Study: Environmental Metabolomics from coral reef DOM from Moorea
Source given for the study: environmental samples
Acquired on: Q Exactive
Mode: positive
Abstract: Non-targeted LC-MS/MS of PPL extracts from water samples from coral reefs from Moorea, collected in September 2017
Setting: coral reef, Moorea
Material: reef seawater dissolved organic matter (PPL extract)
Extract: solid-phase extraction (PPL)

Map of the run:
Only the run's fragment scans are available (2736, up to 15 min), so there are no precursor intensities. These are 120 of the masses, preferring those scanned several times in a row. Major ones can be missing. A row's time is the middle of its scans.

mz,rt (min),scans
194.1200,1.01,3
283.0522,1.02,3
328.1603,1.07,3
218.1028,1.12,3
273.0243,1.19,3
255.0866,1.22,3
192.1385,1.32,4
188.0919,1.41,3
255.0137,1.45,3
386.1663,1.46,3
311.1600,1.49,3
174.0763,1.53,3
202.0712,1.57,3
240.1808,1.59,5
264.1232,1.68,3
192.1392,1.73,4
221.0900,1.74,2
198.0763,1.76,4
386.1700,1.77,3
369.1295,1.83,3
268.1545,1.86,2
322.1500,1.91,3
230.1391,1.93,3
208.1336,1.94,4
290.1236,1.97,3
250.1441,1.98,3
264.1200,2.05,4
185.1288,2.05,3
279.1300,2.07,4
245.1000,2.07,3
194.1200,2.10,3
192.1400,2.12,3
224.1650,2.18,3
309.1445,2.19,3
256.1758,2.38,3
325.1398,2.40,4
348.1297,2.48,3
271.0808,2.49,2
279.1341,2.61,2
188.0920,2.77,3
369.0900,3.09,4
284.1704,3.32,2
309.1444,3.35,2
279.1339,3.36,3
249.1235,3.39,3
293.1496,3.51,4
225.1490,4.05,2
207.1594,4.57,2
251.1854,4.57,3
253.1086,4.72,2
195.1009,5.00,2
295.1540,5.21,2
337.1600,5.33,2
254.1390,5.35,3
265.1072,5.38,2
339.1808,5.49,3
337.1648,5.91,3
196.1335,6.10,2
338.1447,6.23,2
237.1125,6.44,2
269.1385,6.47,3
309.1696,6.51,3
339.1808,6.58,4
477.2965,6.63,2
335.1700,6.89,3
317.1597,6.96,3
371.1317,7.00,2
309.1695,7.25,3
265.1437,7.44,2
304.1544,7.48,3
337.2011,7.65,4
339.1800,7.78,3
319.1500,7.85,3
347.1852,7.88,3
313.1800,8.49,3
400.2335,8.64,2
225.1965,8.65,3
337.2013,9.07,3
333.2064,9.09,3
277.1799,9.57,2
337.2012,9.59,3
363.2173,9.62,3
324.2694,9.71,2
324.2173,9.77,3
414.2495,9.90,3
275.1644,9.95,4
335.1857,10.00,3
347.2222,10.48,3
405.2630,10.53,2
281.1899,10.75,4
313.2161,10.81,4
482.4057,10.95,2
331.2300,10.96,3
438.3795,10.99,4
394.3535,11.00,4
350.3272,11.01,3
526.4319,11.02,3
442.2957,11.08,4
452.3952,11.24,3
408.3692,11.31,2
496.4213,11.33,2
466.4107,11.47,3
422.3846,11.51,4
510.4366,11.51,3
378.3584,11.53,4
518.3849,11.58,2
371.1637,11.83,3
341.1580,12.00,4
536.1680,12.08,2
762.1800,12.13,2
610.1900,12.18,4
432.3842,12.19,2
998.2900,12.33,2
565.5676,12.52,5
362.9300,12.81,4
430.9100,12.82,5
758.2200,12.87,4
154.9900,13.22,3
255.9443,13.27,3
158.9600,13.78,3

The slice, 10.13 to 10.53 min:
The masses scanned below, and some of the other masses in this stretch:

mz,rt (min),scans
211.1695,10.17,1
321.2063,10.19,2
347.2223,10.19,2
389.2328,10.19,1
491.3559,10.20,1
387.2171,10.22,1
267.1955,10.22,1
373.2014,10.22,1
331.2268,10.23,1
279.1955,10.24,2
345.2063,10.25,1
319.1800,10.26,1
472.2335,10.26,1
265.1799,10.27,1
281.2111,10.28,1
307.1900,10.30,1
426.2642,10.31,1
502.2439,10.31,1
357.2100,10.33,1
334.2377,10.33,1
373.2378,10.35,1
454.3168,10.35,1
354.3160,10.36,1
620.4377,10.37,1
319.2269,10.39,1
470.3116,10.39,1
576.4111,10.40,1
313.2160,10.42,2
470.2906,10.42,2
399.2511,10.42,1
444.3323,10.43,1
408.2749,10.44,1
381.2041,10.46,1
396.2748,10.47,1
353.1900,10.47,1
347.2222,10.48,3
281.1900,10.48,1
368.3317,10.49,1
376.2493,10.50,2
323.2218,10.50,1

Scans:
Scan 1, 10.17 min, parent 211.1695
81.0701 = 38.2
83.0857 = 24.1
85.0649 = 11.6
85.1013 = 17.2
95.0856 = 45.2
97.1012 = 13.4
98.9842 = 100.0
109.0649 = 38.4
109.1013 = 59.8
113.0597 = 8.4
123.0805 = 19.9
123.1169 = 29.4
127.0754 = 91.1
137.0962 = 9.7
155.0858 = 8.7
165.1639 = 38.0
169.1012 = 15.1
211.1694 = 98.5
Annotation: Ion C13H23O2+, likely [M+H]+ of C13H22O2; structure open.
Peak formulas, by exact mass: 81.0701 = C6H9+; 83.0857 = C6H11+; 85.0649 = C5H9O+; 85.1013 = C6H13+; 95.0856 = C7H11+; 97.1012 = C7H13+; 109.0649 = C7H9O+; 109.1013 = C8H13+; 113.0597 = C6H9O2+ loss of C7H14; 123.0805 = C8H11O+ loss of C5H12O; 123.1169 = C9H15+ loss of C4H8O2; 127.0754 = C7H11O2+ loss of C6H12; 137.0962 = C9H13O+ loss of C4H10O; 165.1639 = C12H21+ loss of CH2O2; 211.1694 = C13H23O2+ (precursor)

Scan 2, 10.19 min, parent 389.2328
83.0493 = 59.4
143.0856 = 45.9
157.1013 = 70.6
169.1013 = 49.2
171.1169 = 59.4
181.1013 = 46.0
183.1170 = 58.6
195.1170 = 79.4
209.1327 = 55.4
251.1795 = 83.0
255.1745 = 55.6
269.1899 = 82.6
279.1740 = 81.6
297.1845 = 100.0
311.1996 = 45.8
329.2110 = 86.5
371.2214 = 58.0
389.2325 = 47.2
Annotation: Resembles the [M+H-H2O]+ spectrum of flexicanlin A (C=C1C(=O)C23C(O)CC4C(C)(C)CCCC4(COC(C)=O)C2C(O)CC1C3O, m/z 375.2166); the precursor differs by +CH2. 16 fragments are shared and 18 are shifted. Ion formula C23H33O5+. The link is tentative.
Peak formulas, by exact mass: 143.0856 = C11H11+; 157.1013 = C12H13+; 169.1013 = C13H13+; 171.1169 = C13H15+; 181.1013 = C14H13+; 183.1170 = C14H15+; 195.1170 = C15H15+; 209.1327 = C16H17+; 251.1795 = C19H23+; 269.1899 = C19H25O+; 279.1740 = C20H23O+; 297.1845 = C20H25O2+ loss of C3H8O3; 329.2110 = C21H29O3+ loss of C2H4O2; 371.2214 = C23H31O4+ loss of H2O; 389.2325 = C23H33O5+ (precursor)

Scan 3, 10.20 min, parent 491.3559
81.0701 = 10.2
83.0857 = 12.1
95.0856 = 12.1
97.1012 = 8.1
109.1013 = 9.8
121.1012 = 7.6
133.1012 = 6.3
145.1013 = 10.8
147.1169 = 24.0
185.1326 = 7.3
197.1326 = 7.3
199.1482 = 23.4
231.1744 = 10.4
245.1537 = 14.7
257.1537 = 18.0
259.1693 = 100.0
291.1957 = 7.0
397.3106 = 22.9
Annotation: Tentative formulas, best first: C30H51O3S+, score 0.51. If C30H51O3S+: fragment formulas: 397.3106 C27H41O2+, 291.1957 C18H27O3+, 259.1693 C17H23O2+, 257.1537 C17H21O2+, 245.1537 C16H21O2+, 231.1744 C16H23O+, 199.1482 C15H19+, 197.1326 C15H17+, 185.1326 C14H17+, 147.1169 C11H15+, 133.1012 C10H13+, 121.1012 C9H13+, 109.1013 C8H13+, 97.1012 C7H13+, 95.0856 C7H11+, 83.0857 C6H11+, 81.0701 C6H9+. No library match.

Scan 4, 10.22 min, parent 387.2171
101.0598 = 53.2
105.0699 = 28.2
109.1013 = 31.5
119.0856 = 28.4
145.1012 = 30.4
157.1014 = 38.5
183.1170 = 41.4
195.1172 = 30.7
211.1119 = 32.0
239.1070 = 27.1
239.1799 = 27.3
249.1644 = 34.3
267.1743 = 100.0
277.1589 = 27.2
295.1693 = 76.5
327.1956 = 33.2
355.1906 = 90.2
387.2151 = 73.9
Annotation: Formula only (level 4): ion C23H31O5+; adduct uncertain.
Peak formulas, by exact mass: 101.0598 = C5H9O2+; 105.0699 = C8H9+; 109.1013 = C8H13+; 119.0856 = C9H11+; 157.1014 = C12H13+; 183.1170 = C14H15+; 195.1172 = C15H15+; 211.1119 = C15H15O+; 239.1070 = C16H15O2+; 239.1799 = C18H23+; 249.1644 = C19H21+; 267.1743 = C19H23O+; 277.1589 = C20H21O+; 295.1693 = C20H23O2+ loss of C3H8O3; 327.1956 = C21H27O3+ loss of C2H4O2; 355.1906 = C22H27O4+ loss of CH4O; 387.2151 = C23H31O5+ (precursor)

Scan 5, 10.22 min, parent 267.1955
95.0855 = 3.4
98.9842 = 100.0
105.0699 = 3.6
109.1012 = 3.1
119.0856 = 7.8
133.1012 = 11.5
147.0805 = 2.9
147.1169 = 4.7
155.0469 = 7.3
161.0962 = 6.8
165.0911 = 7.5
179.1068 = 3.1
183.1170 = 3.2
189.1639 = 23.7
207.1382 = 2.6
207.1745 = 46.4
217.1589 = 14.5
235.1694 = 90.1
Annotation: Ion C16H27O3+, likely [M+H]+ of C16H26O3; structure open.
Peak formulas, by exact mass: 119.0856 = C9H11+; 133.1012 = C10H13+; 147.1169 = C11H15+; 165.0911 = C10H13O2+; 189.1639 = C14H21+ loss of C2H6O3; 207.1745 = C14H23O+ loss of C2H4O2; 217.1589 = C15H21O+; 235.1694 = C15H23O2+ loss of CH4O

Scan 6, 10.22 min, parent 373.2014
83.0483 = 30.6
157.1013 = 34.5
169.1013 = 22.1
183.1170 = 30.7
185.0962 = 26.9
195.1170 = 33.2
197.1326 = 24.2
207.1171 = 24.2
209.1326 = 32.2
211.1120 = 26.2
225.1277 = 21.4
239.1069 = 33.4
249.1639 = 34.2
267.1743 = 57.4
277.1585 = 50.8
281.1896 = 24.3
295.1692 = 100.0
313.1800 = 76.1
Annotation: The ion is C22H29O5+.
Peak formulas, by exact mass: 83.0483 = C5H7O+; 157.1013 = C12H13+; 169.1013 = C13H13+; 183.1170 = C14H15+; 185.0962 = C13H13O+; 195.1170 = C15H15+; 197.1326 = C15H17+; 207.1171 = C16H15+; 209.1326 = C16H17+; 211.1120 = C15H15O+; 225.1277 = C16H17O+; 239.1069 = C16H15O2+; 249.1639 = C19H21+; 267.1743 = C19H23O+; 277.1585 = C20H21O+; 281.1896 = C20H25O+ loss of C2H4O4; 295.1692 = C20H23O2+ loss of C2H6O3; 313.1800 = C20H25O3+ loss of C2H4O2

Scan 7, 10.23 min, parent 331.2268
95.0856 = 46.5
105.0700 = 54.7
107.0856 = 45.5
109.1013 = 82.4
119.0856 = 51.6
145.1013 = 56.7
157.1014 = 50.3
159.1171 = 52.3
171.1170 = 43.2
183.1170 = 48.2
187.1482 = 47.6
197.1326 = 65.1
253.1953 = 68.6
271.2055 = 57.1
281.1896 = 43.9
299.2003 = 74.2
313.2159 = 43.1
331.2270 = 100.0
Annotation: The ion is C21H31O3+.
Peak formulas, by exact mass: 95.0856 = C7H11+; 105.0700 = C8H9+; 107.0856 = C8H11+; 109.1013 = C8H13+; 119.0856 = C9H11+; 157.1014 = C12H13+; 159.1171 = C12H15+; 171.1170 = C13H15+; 183.1170 = C14H15+; 187.1482 = C14H19+; 197.1326 = C15H17+; 253.1953 = C19H25+ loss of C2H6O3; 271.2055 = C19H27O+ loss of C2H4O2; 281.1896 = C20H25O+; 299.2003 = C20H27O2+ loss of CH4O; 313.2159 = C21H29O2+ loss of H2O; 331.2270 = C21H31O3+ (precursor)

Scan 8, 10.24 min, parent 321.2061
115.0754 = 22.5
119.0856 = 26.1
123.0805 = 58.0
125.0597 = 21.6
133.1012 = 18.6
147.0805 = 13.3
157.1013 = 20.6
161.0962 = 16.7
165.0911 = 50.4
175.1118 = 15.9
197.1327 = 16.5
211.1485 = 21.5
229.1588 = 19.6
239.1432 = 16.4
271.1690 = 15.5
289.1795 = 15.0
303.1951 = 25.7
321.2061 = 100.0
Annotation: The ion is C19H29O4+.
Peak formulas, by exact mass: 115.0754 = C6H11O2+; 119.0856 = C9H11+; 123.0805 = C8H11O+; 125.0597 = C7H9O2+; 133.1012 = C10H13+; 147.0805 = C10H11O+; 157.1013 = C12H13+; 161.0962 = C11H13O+; 165.0911 = C10H13O2+; 175.1118 = C12H15O+; 211.1485 = C16H19+; 229.1588 = C16H21O+ loss of C3H8O3; 239.1432 = C17H19O+; 271.1690 = C18H23O2+; 289.1795 = C18H25O3+ loss of CH4O; 303.1951 = C19H27O3+ loss of H2O; 321.2061 = C19H29O4+ (precursor)

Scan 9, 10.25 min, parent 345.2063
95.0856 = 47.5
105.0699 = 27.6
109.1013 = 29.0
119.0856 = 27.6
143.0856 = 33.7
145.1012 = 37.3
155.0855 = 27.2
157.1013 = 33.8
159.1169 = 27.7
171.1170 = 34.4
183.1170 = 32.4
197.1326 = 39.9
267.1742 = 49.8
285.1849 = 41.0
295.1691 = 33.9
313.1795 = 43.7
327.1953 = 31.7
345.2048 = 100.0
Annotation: The ion is C21H29O4+.
Peak formulas, by exact mass: 95.0856 = C7H11+; 105.0699 = C8H9+; 109.1013 = C8H13+; 119.0856 = C9H11+; 143.0856 = C11H11+; 155.0855 = C12H11+; 157.1013 = C12H13+; 159.1169 = C12H15+; 171.1170 = C13H15+; 183.1170 = C14H15+; 197.1326 = C15H17+; 267.1742 = C19H23O+ loss of C2H6O3; 285.1849 = C19H25O2+ loss of C2H4O2; 295.1691 = C20H23O2+; 313.1795 = C20H25O3+ loss of CH4O; 327.1953 = C21H27O3+ loss of H2O; 345.2048 = C21H29O4+ (precursor)

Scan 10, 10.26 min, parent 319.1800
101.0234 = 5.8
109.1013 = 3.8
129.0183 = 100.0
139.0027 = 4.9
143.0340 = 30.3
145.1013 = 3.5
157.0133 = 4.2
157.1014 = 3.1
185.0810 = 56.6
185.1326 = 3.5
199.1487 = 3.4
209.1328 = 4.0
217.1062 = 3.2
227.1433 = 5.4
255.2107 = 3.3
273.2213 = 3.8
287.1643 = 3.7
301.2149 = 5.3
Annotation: Fragments with one fitting formula: 101.0234 C4H5O3+. No formula scored well. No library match.

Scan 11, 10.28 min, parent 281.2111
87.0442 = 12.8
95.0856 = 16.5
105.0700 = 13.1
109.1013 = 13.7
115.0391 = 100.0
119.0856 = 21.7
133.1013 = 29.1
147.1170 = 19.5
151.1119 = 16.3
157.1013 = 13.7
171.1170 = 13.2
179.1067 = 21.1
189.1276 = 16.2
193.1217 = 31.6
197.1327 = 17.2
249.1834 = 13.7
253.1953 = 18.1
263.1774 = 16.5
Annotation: Best ion formula, uncertain: C17H29O3+.
Peak formulas, by exact mass: 87.0442 = C4H7O2+; 95.0856 = C7H11+; 105.0700 = C8H9+; 109.1013 = C8H13+; 115.0391 = C5H7O3+; 119.0856 = C9H11+; 133.1013 = C10H13+; 147.1170 = C11H15+; 151.1119 = C10H15O+; 179.1067 = C11H15O2+; 193.1217 = C12H17O2+ loss of C5H12O; 197.1327 = C15H17+

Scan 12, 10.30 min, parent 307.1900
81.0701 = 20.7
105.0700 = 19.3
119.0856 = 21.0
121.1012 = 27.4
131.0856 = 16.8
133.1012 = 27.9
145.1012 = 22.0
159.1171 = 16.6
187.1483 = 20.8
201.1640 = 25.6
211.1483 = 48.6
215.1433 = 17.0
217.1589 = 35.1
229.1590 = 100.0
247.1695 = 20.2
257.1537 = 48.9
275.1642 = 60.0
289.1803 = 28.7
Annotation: Ion C18H27O4+, likely [M+H]+ of C18H26O4; structure open.
Peak formulas, by exact mass: 81.0701 = C6H9+; 105.0700 = C8H9+; 119.0856 = C9H11+; 121.1012 = C9H13+; 133.1012 = C10H13+; 159.1171 = C12H15+; 187.1483 = C14H19+; 201.1640 = C15H21+; 211.1483 = C16H19+; 215.1433 = C15H19O+ loss of C3H8O3; 217.1589 = C15H21O+ loss of C3H6O3; 229.1590 = C16H21O+ loss of C2H6O3; 247.1695 = C16H23O2+ loss of C2H4O2; 257.1537 = C17H21O2+; 275.1642 = C17H23O3+ loss of CH4O; 289.1803 = C18H25O3+ loss of H2O

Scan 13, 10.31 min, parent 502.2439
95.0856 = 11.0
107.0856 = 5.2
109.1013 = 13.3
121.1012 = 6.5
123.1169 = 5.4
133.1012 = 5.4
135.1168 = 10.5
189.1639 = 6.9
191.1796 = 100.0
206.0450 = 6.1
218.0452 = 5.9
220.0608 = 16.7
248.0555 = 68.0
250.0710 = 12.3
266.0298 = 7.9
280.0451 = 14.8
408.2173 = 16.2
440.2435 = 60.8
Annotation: The ion is C27H36NO8+.
Peak formulas, by exact mass: 95.0856 = C7H11+; 107.0856 = C8H11+; 109.1013 = C8H13+; 121.1012 = C9H13+; 123.1169 = C9H15+; 133.1012 = C10H13+; 135.1168 = C10H15+; 189.1639 = C14H21+; 191.1796 = C14H23+; 206.0450 = C10H8NO4+; 218.0452 = C11H8NO4+; 220.0608 = C11H10NO4+; 248.0555 = C12H10NO5+; 250.0710 = C12H12NO5+; 266.0298 = C11H8NO7+; 280.0451 = C12H10NO7+; 408.2173 = C25H30NO4+ loss of C2H6O4; 440.2435 = C26H34NO5+ loss of CH2O3

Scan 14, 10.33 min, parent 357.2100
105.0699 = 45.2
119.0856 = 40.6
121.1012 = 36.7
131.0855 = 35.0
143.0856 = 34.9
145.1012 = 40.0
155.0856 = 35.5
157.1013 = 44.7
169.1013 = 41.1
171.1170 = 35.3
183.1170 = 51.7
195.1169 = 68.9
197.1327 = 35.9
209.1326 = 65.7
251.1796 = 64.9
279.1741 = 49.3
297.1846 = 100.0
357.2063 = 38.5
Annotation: Fragments with one fitting formula: 171.1170 C13H15+, 169.1013 C13H13+, 157.1013 C12H13+, 155.0856 C12H11+, 143.0856 C11H11+, 121.1012 C9H13+, 119.0856 C9H11+, 105.0699 C8H9+. No formula scored well. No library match.

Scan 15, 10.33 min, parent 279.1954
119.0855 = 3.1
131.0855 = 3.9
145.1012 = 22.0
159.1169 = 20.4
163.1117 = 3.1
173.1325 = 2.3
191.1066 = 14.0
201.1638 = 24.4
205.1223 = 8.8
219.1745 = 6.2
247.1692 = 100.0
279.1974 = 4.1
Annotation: The ion is C17H27O3+.
Peak formulas, by exact mass: 159.1169 = C12H15+; 191.1066 = C12H15O2+ loss of C5H12O; 201.1638 = C15H21+ loss of C2H6O3; 205.1223 = C13H17O2+ loss of C4H10O; 219.1745 = C15H23O+ loss of C2H4O2; 247.1692 = C16H23O2+ loss of CH4O; 279.1974 = C17H27O3+ (precursor)

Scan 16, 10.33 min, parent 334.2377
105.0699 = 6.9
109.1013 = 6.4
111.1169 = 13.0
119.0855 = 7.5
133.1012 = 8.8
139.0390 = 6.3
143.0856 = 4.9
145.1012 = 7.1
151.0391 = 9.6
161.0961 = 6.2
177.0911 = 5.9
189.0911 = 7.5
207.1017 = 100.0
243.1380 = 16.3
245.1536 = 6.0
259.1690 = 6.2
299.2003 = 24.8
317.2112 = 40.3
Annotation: The ion is C20H32NO3+.
Peak formulas, by exact mass: 105.0699 = C8H9+; 109.1013 = C8H13+; 111.1169 = C8H15+; 119.0855 = C9H11+; 133.1012 = C10H13+; 139.0390 = C7H7O3+; 143.0856 = C11H11+; 151.0391 = C8H7O3+; 161.0961 = C11H13O+; 177.0911 = C11H13O2+; 189.0911 = C12H13O2+; 207.1017 = C12H15O3+; 245.1536 = C16H21O2+ loss of C4H11NO; 259.1690 = C17H23O2+ loss of C3H9NO; 299.2003 = C20H27O2+ loss of H2O + NH3; 317.2112 = C20H29O3+ loss of NH3

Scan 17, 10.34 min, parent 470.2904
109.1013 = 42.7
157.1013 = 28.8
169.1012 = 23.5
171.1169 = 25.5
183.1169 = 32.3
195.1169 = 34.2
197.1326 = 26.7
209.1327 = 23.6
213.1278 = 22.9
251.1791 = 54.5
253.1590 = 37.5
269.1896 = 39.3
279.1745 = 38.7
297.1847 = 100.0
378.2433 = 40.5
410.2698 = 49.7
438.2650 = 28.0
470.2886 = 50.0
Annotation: The ion is C28H40NO5+.
Peak formulas, by exact mass: 109.1013 = C8H13+; 157.1013 = C12H13+; 169.1012 = C13H13+; 171.1169 = C13H15+; 183.1169 = C14H15+; 195.1169 = C15H15+; 197.1326 = C15H17+; 209.1327 = C16H17+; 213.1278 = C15H17O+; 251.1791 = C19H23+; 253.1590 = C18H21O+; 269.1896 = C19H25O+; 279.1745 = C20H23O+; 297.1847 = C20H25O2+; 378.2433 = C25H32NO2+ loss of C3H8O3; 410.2698 = C26H36NO3+ loss of C2H4O2; 438.2650 = C27H36NO4+ loss of CH4O; 470.2886 = C28H40NO5+ (precursor)

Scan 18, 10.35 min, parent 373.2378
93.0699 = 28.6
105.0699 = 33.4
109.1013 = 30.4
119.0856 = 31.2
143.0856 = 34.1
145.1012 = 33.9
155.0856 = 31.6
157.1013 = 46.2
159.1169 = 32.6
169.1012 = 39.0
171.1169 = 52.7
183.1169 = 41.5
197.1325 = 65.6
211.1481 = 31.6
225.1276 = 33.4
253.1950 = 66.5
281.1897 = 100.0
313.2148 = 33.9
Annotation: The ion is C23H33O4+.
Peak formulas, by exact mass: 93.0699 = C7H9+; 105.0699 = C8H9+; 109.1013 = C8H13+; 119.0856 = C9H11+; 143.0856 = C11H11+; 155.0856 = C12H11+; 157.1013 = C12H13+; 159.1169 = C12H15+; 169.1012 = C13H13+; 171.1169 = C13H15+; 183.1169 = C14H15+; 197.1325 = C15H17+; 211.1481 = C16H19+; 225.1276 = C16H17O+; 253.1950 = C19H25+; 281.1897 = C20H25O+ loss of C3H8O3

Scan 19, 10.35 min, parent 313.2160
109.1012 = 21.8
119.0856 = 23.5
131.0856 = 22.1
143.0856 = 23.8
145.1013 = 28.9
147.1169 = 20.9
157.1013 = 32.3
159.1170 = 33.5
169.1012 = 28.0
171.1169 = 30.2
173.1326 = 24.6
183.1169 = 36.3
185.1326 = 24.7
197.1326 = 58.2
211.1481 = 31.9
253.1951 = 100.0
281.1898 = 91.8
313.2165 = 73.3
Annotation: The ion is C21H29O2+.
Peak formulas, by exact mass: 109.1012 = C8H13+; 119.0856 = C9H11+; 143.0856 = C11H11+; 147.1169 = C11H15+; 157.1013 = C12H13+; 159.1170 = C12H15+; 169.1012 = C13H13+; 171.1169 = C13H15+; 173.1326 = C13H17+; 183.1169 = C14H15+; 185.1326 = C14H17+; 197.1326 = C15H17+; 211.1481 = C16H19+; 253.1951 = C19H25+ loss of C2H4O2; 281.1898 = C20H25O+ loss of CH4O; 313.2165 = C21H29O2+ (precursor)

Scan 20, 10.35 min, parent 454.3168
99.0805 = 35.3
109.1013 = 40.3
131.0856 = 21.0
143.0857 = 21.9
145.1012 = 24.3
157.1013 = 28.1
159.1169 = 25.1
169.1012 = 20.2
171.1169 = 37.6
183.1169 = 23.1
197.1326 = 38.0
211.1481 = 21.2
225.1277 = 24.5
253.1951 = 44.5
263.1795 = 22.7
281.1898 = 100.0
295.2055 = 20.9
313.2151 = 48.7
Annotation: Ion C25H44NO6+, likely [M+NH4]+ of C25H40O6; structure open.
Peak formulas, by exact mass: 99.0805 = C6H11O+; 109.1013 = C8H13+; 143.0857 = C11H11+; 157.1013 = C12H13+; 159.1169 = C12H15+; 169.1012 = C13H13+; 171.1169 = C13H15+; 183.1169 = C14H15+; 197.1326 = C15H17+; 211.1481 = C16H19+; 225.1277 = C16H17O+
Candidates for C25H40O6 [M+NH4]+, with the chance of each: COC1CC2(OC)OC(OC)C3C(OC(C)=O)CC(C(C)=CCC=C(C)C)C3C2C1C (12%); other (88%)

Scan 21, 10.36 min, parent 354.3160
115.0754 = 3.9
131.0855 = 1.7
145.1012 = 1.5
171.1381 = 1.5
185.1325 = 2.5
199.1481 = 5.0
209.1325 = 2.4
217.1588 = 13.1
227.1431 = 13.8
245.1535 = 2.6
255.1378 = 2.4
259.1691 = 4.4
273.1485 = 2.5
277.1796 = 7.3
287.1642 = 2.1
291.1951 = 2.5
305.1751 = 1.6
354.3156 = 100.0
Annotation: Fragments with one fitting formula: 115.0754 C6H11O2+. No formula scored well. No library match.

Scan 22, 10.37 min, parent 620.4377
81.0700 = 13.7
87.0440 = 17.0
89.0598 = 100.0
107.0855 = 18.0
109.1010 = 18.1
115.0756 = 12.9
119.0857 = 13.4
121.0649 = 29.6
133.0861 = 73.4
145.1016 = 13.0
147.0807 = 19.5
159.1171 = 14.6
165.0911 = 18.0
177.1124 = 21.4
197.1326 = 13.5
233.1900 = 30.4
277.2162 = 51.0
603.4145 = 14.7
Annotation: [M+NH4]+ of C32H58O10; a weak lead is CCCCCCCCc1ccc(OCCOCCOCCOCCOCCOCCOCCOCCOCCO)cc1 or something close to it.
Peak formulas, by exact mass: 81.0700 = C6H9+; 87.0440 = C4H7O2+; 89.0598 = C4H9O2+; 107.0855 = C8H11+; 109.1010 = C8H13+; 115.0756 = C6H11O2+; 119.0857 = C9H11+; 121.0649 = C8H9O+; 133.0861 = C6H13O3+; 147.0807 = C10H11O+; 159.1171 = C12H15+; 165.0911 = C10H13O2+; 177.1124 = C8H17O4+; 197.1326 = C15H17+; 233.1900 = C16H25O+; 277.2162 = C18H29O2+
Candidates for C32H58O10 [M+NH4]+, with the chance of each: CCCCCCCCc1ccc(OCCOCCOCCOCCOCCOCCOCCOCCOCCO)cc1 (18%); Igepal CA, CC(C)(C)CC(C)(C)c1ccc(OCCOCCOCCOCCOCCOCCOCCOCCOCCO)cc1 (17%); other (65%)

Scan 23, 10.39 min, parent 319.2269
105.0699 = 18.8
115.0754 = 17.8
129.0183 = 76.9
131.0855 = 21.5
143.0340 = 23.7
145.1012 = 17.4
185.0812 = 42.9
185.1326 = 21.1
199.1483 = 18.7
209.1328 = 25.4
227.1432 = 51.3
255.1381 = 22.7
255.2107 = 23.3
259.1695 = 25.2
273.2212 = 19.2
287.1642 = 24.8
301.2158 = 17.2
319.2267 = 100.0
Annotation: The ion is C20H31O3+.
Peak formulas, by exact mass: 105.0699 = C8H9+; 115.0754 = C6H11O2+; 185.1326 = C14H17+; 199.1483 = C15H19+; 255.2107 = C19H27+ loss of CH2O2 + H2O; 259.1695 = C17H23O2+ loss of C3H8O; 273.2212 = C19H29O+ loss of CH2O2; 301.2158 = C20H29O2+ loss of H2O; 319.2267 = C20H31O3+ (precursor)

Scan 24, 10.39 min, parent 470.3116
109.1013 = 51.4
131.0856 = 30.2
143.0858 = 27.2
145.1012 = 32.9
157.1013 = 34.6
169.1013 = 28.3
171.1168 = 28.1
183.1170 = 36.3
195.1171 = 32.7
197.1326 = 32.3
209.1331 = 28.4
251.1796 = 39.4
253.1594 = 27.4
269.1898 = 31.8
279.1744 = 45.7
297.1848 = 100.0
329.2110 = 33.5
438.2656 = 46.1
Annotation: Best ion formula, uncertain: C25H44NO7+.
Peak formulas, by exact mass: 109.1013 = C8H13+; 143.0858 = C11H11+; 157.1013 = C12H13+; 169.1013 = C13H13+; 171.1168 = C13H15+; 183.1170 = C14H15+; 195.1171 = C15H15+; 197.1326 = C15H17+; 209.1331 = C16H17+; 251.1796 = C19H23+; 253.1594 = C18H21O+

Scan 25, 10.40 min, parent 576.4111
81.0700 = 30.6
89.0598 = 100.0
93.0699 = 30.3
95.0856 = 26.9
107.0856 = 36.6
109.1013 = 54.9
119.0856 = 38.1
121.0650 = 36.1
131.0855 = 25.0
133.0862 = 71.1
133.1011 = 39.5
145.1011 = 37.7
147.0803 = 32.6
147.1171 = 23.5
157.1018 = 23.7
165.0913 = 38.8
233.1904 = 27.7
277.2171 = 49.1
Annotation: Best ion formula, uncertain: C30H58NO9+.
Peak formulas, by exact mass: 81.0700 = C6H9+; 89.0598 = C4H9O2+; 93.0699 = C7H9+; 95.0856 = C7H11+; 107.0856 = C8H11+; 109.1013 = C8H13+; 119.0856 = C9H11+; 121.0650 = C8H9O+; 133.0862 = C6H13O3+; 133.1011 = C10H13+; 147.0803 = C10H11O+; 147.1171 = C11H15+; 157.1018 = C12H13+; 165.0913 = C10H13O2+; 233.1904 = C16H25O+; 277.2171 = C18H29O2+

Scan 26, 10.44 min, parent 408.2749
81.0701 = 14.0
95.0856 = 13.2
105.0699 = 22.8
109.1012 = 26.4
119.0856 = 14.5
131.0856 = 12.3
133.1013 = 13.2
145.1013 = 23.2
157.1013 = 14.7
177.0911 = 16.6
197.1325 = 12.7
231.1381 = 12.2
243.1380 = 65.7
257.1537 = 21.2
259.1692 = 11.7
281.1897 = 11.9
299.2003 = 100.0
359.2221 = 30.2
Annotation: Ion C23H38NO5+, likely [M+NH4]+ of C23H34O5; structure open.
Peak formulas, by exact mass: 81.0701 = C6H9+; 95.0856 = C7H11+; 105.0699 = C8H9+; 109.1012 = C8H13+; 119.0856 = C9H11+; 133.1013 = C10H13+; 157.1013 = C12H13+; 177.0911 = C11H13O2+; 197.1325 = C15H17+; 231.1381 = C15H19O2+; 259.1692 = C17H23O2+; 281.1897 = C20H25O+; 299.2003 = C20H27O2+; 359.2221 = C22H31O4+

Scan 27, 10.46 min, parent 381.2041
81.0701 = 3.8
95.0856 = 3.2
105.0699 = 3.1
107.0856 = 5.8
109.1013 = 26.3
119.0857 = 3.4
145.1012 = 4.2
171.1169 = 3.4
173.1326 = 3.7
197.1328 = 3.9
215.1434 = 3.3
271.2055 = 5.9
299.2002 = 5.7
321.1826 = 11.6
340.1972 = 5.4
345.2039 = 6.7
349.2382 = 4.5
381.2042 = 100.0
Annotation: Best ion formula, uncertain: C22H30NaO4+.
Peak formulas, by exact mass: 81.0701 = C6H9+; 95.0856 = C7H11+; 105.0699 = C8H9+; 107.0856 = C8H11+; 109.1013 = C8H13+; 119.0857 = C9H11+; 171.1169 = C13H15+; 173.1326 = C13H17+; 197.1328 = C15H17+; 215.1434 = C15H19O+; 271.2055 = C19H27O+; 299.2002 = C20H27O2+ loss of C2H3NaO2; 321.1826 = C20H26NaO2+ loss of C2H4O2; 381.2042 = C22H30NaO4+ (precursor)

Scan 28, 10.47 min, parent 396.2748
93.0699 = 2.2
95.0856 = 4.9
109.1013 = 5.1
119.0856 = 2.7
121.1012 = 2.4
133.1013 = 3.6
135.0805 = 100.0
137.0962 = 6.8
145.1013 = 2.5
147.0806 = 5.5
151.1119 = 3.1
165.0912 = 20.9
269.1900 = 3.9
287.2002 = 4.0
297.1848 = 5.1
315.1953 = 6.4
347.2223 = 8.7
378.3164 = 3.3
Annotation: Ion C22H38NO5+, likely [M+NH4]+ of C22H34O5; structure open.
Peak formulas, by exact mass: 95.0856 = C7H11+; 109.1013 = C8H13+; 135.0805 = C9H11O+; 137.0962 = C9H13O+; 147.0806 = C10H11O+; 165.0912 = C10H13O2+; 287.2002 = C19H27O2+; 297.1848 = C20H25O2+; 315.1953 = C20H27O3+; 347.2223 = C21H31O4+

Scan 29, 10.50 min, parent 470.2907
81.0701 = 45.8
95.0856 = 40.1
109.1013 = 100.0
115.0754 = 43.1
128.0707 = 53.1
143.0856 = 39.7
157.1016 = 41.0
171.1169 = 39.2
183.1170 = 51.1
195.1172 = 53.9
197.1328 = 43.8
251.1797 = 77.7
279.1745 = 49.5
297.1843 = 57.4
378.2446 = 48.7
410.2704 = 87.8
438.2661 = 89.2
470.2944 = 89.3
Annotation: Neutral losses: C2H4O2 to 410.2704. Fragments with one fitting formula: 171.1169 C13H15+, 157.1016 C12H13+, 143.0856 C11H11+, 128.0707 C6H10NO2+, 115.0754 C6H11O2+, 109.1013 C8H13+, 95.0856 C7H11+, 81.0701 C6H9+. No formula scored well. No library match.

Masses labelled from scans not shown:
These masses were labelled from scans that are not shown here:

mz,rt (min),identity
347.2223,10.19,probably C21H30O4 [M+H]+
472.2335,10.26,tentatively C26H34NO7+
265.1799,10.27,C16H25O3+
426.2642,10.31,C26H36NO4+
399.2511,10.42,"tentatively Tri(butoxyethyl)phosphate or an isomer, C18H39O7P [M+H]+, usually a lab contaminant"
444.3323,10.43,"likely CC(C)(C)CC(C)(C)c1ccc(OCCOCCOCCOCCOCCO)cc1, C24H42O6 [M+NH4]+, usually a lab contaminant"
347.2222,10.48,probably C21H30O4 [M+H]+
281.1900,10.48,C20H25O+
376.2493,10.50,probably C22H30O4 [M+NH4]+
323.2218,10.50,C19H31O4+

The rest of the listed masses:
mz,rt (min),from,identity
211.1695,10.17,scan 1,probably C13H22O2 [M+H]+
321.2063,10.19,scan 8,C19H29O4+
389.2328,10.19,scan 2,C23H33O5+
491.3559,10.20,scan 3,unknown
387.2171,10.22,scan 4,C23H31O5+
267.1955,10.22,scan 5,probably C16H26O3 [M+H]+
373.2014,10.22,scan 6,C22H29O5+
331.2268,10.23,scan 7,C21H31O3+
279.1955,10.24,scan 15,C17H27O3+
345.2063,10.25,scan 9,C21H29O4+
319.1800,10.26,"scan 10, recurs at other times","unknown (perhaps background, or a peak's tail)"
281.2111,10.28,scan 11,tentatively C17H29O3+
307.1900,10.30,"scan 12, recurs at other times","probably C18H26O4 [M+H]+ (perhaps background, or a peak's tail)"
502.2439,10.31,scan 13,C27H36NO8+
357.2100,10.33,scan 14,unknown
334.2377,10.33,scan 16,C20H32NO3+
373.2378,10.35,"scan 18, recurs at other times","C23H33O4+ (perhaps background, or a peak's tail)"
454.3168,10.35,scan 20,probably C25H40O6 [M+NH4]+
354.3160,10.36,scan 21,unknown
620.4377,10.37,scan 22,"tentatively CCCCCCCCc1ccc(OCCOCCOCCOCCOCCOCCOCCOCCOCCO)cc1 or an isomer, C32H58O10 [M+NH4]+, usually a lab contaminant"
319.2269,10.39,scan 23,C20H31O3+
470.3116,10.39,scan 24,tentatively C25H44NO7+
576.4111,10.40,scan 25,tentatively C30H58NO9+
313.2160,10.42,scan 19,C21H29O2+
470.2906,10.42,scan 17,C28H40NO5+
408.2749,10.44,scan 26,probably C23H34O5 [M+NH4]+
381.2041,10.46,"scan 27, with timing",probably [M+Na]+ of the molecule that gives 376.2493 (C22H30O4)
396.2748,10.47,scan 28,probably C22H34O5 [M+NH4]+
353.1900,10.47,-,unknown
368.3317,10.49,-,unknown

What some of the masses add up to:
- At 10.50 min, 2 masses probably come from one molecule, C22H30O4: 376.2493 [M+NH4]+ and 381.2041 [M+Na]+.